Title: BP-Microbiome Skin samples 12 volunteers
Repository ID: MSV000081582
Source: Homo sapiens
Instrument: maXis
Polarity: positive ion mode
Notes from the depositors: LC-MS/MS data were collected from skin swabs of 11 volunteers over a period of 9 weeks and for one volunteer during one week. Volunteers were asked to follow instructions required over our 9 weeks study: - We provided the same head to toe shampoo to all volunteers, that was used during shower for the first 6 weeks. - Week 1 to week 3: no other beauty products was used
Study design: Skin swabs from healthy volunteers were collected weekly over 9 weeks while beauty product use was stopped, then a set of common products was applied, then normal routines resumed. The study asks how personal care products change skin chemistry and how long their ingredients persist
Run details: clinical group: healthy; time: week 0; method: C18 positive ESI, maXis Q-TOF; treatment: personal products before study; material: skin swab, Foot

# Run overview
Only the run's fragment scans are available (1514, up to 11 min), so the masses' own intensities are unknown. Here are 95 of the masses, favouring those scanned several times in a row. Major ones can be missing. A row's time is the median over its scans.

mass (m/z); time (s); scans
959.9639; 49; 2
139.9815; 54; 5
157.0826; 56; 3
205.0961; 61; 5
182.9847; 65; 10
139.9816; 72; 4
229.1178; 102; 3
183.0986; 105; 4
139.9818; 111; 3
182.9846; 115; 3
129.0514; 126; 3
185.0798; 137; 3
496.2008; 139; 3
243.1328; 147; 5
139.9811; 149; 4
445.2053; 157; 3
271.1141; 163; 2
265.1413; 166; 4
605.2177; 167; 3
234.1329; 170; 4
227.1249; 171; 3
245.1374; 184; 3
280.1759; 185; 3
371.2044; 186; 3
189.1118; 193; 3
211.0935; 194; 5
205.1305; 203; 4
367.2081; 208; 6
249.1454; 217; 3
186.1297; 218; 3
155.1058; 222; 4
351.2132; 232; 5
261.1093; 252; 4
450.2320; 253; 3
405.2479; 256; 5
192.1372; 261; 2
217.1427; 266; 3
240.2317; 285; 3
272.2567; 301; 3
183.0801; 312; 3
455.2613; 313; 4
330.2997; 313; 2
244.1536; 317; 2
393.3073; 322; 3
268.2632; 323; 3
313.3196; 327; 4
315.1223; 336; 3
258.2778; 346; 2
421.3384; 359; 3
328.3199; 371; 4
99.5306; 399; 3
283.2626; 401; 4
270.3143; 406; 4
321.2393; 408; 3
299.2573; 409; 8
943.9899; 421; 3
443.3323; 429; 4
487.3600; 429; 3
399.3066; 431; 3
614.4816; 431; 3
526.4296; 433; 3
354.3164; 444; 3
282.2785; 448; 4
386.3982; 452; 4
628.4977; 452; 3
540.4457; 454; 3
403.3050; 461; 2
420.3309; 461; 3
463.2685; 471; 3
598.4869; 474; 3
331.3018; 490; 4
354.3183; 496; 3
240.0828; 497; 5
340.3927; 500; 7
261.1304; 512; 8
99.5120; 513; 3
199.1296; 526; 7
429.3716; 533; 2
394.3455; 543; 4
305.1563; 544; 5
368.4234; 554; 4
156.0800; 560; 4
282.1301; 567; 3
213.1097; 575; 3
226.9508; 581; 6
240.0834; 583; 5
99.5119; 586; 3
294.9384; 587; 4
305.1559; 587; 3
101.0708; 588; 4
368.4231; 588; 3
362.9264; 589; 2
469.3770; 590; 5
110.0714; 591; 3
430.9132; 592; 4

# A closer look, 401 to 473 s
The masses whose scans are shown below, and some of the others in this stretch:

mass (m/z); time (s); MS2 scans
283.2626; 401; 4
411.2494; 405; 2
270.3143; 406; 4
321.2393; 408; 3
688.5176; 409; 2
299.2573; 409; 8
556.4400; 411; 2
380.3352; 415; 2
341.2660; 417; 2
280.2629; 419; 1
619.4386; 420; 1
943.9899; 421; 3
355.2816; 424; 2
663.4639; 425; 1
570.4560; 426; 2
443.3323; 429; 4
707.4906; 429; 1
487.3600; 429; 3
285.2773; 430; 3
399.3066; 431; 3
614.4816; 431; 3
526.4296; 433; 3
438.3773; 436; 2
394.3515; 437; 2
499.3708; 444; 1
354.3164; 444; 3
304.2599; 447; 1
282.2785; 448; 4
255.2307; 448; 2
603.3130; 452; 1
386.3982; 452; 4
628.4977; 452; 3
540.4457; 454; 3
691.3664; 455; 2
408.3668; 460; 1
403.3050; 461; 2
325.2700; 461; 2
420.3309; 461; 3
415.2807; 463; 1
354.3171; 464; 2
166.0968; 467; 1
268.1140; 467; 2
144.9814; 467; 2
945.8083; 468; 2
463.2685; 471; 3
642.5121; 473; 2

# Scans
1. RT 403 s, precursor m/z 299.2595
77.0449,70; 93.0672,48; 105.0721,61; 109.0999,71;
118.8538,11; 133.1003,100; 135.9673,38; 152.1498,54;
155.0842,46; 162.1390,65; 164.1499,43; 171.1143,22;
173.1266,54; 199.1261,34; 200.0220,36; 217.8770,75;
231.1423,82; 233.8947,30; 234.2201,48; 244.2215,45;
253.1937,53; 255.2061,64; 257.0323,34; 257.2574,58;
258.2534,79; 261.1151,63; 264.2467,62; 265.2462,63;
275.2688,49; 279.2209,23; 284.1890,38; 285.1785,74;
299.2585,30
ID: The ion is C18H35O3+. This scan alone may not settle the call. Some main peaks are unassigned, so the spectrum may be mixed.

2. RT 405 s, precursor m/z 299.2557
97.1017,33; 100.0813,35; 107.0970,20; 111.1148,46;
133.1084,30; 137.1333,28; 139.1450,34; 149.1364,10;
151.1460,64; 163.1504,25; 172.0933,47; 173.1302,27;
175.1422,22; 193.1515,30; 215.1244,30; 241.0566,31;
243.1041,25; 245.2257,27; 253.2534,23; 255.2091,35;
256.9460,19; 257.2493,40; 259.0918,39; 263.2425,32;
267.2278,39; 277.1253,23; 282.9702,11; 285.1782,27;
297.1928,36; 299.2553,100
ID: Tentative composition C18H35O3+. This scan alone may not settle the call. Some main peaks are unassigned, so the spectrum may be mixed.

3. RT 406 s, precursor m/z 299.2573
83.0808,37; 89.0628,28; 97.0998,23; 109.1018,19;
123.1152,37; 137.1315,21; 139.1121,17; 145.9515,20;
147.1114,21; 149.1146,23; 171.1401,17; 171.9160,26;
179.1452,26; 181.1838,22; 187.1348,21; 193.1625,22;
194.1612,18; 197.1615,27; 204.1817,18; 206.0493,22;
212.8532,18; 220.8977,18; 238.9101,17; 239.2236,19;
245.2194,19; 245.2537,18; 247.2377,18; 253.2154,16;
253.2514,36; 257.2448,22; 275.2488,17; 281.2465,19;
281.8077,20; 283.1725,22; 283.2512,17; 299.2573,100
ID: Tentative composition C18H35O3+. Some main peaks are unassigned, so the spectrum may be mixed.

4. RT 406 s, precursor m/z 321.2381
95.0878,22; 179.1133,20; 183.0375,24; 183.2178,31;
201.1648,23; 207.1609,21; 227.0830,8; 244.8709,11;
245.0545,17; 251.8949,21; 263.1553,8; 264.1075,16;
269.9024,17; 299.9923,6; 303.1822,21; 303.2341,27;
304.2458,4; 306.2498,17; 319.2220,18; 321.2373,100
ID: Tentative composition C18H34NaO3+. This ion alone may not settle the call. Some main peaks are unassigned, so the spectrum may be mixed.

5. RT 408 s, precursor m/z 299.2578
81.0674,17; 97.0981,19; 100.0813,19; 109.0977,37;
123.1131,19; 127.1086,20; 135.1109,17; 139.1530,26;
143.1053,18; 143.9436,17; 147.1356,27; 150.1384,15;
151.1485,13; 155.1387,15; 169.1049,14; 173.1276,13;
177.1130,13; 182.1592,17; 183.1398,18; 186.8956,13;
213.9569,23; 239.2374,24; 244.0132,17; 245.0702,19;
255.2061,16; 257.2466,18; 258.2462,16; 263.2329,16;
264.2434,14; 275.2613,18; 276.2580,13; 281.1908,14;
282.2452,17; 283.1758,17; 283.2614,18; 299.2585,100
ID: Tentative composition C18H35O3+. Some main peaks are unassigned, so the spectrum may be mixed.

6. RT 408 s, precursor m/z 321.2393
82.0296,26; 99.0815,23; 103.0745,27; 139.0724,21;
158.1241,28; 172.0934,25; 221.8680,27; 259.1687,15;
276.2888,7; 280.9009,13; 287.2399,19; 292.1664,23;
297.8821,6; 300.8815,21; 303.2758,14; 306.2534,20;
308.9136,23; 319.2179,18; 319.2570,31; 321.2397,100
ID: Tentative composition C18H34NaO3+. This ion alone may not settle the call. Some main peaks are unassigned, so the spectrum may be mixed.

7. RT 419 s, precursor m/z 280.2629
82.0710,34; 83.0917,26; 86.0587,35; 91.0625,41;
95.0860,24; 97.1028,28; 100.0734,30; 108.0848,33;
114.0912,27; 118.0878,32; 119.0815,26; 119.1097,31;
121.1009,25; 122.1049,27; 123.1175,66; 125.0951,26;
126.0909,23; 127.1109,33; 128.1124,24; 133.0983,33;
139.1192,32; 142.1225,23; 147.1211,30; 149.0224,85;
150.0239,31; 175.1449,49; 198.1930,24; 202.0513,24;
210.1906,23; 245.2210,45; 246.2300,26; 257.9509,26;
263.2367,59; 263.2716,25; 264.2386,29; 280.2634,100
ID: Tentative composition C18H34NO+. Some main peaks are unassigned, so the spectrum may be mixed.

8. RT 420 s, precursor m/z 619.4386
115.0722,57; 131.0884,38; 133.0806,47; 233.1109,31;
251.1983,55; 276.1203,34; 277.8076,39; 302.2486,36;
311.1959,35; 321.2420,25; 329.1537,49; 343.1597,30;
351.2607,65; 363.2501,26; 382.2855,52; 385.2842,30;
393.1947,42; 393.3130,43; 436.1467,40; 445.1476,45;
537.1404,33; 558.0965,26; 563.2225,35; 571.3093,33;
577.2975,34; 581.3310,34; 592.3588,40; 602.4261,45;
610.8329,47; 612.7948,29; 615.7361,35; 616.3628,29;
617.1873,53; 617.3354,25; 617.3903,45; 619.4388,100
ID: Tentative composition C31H64NaO10+. This ion alone may not settle the call. Some main peaks are unassigned, so the spectrum may be mixed.

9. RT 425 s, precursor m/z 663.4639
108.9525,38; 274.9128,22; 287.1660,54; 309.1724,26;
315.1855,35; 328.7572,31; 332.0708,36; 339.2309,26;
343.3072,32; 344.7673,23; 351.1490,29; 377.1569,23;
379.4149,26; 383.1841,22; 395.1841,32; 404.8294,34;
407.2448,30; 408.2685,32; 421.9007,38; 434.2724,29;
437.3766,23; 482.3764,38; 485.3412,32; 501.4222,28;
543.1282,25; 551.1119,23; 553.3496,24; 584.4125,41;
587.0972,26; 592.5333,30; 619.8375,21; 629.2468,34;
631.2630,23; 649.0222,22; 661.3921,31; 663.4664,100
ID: Tentative composition C33H68NaO11+. This ion alone may not settle the call. Some main peaks are unassigned, so the spectrum may be mixed.

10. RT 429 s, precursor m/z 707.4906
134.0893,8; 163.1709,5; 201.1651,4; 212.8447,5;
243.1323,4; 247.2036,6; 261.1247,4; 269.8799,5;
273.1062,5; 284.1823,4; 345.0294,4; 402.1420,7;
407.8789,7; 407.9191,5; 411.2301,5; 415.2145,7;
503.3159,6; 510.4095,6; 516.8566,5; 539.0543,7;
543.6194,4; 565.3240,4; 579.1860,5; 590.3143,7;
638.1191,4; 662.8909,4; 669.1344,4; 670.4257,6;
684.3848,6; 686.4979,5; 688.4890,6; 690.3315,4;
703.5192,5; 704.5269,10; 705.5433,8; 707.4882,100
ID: Tentative composition C35H72NaO12+. This ion alone may not settle the call.

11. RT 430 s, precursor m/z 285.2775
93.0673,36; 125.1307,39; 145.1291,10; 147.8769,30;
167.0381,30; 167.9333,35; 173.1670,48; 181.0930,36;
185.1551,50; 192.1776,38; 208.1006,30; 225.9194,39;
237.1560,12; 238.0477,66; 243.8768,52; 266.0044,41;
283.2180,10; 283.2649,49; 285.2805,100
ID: Tentative composition C18H37O2+. This scan alone may not settle the call.

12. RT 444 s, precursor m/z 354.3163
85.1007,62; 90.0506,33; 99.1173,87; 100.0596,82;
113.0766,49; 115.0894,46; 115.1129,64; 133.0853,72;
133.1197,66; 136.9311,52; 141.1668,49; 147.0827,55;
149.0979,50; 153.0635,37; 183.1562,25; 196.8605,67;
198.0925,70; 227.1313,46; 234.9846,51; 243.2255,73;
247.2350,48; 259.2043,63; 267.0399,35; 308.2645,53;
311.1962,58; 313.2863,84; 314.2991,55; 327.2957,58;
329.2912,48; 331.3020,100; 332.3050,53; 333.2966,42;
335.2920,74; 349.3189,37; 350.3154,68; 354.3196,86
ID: Small ions: 115.1129 C7H15O+, 99.1173 C7H15+, 85.1007 C6H13+. No confident formula. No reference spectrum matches.

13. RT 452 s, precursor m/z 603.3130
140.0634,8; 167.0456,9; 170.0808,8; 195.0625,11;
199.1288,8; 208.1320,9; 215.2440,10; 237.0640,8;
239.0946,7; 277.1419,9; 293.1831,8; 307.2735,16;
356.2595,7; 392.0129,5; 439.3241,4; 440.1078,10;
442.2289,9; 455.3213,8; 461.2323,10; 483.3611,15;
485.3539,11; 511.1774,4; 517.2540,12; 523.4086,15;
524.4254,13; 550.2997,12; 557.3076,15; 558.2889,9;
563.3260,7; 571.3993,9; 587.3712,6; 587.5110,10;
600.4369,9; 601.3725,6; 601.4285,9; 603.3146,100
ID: Mass differences fit CH3NO to 558.2889, CH2O2 to 557.3076. No confident formula. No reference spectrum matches.

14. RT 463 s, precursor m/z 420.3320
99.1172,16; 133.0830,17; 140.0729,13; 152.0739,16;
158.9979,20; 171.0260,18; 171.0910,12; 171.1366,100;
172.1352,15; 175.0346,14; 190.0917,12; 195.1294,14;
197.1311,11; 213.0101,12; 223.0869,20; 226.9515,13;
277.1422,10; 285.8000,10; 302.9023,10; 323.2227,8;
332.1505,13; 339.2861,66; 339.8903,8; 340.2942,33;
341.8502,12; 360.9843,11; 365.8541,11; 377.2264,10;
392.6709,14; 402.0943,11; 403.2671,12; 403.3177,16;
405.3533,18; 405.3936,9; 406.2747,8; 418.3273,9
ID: Tentative composition C22H46NO6+. Some main peaks are unassigned, so the spectrum may be mixed.

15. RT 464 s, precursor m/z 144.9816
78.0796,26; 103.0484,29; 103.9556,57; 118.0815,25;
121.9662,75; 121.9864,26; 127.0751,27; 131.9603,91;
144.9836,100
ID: Reads as iron adduct ion (FeC3H7NO2+).

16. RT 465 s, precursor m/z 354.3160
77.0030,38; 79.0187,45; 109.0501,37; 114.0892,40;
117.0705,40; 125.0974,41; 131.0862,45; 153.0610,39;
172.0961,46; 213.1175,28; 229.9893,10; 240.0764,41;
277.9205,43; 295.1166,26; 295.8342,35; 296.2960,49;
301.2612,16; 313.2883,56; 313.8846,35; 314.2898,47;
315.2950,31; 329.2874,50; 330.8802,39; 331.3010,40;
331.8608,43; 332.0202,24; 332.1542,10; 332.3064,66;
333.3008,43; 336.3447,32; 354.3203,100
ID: Small ions: 131.0862 C10H11+, 125.0974 C8H13O+, 117.0705 C9H9+, 79.0187 C5H3O+. No confident formula. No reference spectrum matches.

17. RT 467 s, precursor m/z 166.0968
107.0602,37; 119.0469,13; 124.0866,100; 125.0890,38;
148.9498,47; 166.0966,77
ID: Ion C8H12N3O+, likely [M+H]+ of C8H11N3O; structure open. This scan alone may not settle the call.
Assigned peaks: 166.0966: precursor | 124.0866: C6H10N3+ (C2H2O lost) | 107.0602: C6H7N2+ (C2H5NO lost)

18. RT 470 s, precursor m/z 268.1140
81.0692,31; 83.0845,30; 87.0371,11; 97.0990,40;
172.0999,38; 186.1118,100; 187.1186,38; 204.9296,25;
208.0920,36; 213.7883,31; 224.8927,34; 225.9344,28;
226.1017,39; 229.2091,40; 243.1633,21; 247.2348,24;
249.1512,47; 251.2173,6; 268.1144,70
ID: Mass differences fit C2H2O to 226.1017, C2H4O2 to 208.0920. Small ions: 83.0845 C6H11+. No confident formula. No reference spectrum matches.

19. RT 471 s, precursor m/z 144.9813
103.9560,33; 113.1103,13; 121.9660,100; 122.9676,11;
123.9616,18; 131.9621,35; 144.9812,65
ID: Likely inorganic or metal-containing ion.

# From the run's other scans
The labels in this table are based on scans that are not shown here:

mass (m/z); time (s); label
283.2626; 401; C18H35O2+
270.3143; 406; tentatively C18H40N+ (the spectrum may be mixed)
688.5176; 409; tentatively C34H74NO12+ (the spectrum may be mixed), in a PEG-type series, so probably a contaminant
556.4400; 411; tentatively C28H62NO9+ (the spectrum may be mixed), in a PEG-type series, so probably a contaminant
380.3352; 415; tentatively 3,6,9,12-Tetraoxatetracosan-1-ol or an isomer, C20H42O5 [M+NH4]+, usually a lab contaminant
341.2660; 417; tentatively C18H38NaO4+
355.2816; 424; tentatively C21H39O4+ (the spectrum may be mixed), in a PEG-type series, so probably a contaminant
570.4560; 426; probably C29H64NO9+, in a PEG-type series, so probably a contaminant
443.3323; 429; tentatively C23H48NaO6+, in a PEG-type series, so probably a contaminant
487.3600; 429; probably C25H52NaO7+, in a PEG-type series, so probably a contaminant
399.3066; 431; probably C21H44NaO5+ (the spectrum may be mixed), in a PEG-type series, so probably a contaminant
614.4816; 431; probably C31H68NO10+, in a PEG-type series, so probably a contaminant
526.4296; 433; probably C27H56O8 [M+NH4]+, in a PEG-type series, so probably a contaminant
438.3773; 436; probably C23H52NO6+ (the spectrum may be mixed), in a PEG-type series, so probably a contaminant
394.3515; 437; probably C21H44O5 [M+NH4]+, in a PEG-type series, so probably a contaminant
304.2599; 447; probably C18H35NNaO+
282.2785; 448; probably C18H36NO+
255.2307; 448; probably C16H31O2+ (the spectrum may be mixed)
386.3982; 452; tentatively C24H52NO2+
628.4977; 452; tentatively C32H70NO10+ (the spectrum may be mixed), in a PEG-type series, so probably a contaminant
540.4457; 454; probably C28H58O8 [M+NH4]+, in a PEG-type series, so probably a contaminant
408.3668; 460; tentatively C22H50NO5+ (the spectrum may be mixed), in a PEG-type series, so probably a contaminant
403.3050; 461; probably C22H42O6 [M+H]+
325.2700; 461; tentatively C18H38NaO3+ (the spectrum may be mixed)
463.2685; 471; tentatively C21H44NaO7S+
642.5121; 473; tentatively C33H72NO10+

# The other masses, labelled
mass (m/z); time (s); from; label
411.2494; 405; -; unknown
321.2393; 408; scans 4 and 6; tentatively C18H34NaO3+ (the spectrum may be mixed)
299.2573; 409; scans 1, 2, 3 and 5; probably C18H35O3+ (the spectrum may be mixed)
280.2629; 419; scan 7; tentatively C18H34NO+ (the spectrum may be mixed)
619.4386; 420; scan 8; tentatively C31H64NaO10+ (the spectrum may be mixed)
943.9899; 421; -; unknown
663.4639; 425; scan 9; tentatively C33H68NaO11+ (the spectrum may be mixed)
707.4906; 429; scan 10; tentatively C35H72NaO12+
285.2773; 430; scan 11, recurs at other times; tentatively C18H37O2+ (perhaps background, or a peak's tail)
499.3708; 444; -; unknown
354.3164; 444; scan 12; unknown
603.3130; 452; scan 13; unknown
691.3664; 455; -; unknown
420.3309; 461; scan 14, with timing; probably [M+NH4]+ of the molecule that gives 403.3050 (C22H42O6)
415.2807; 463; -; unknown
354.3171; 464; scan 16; unknown
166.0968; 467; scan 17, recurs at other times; probably C8H11N3O [M+H]+ (perhaps background, or a peak's tail)
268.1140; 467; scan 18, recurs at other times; unknown (perhaps background, or a peak's tail)
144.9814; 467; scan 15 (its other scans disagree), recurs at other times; probably an iron adduct ion (perhaps background, or a peak's tail)
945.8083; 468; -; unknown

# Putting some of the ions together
- At 461 s, 2 masses probably come from one molecule, C22H42O6: 403.3050 [M+H]+ and 420.3309 [M+NH4]+.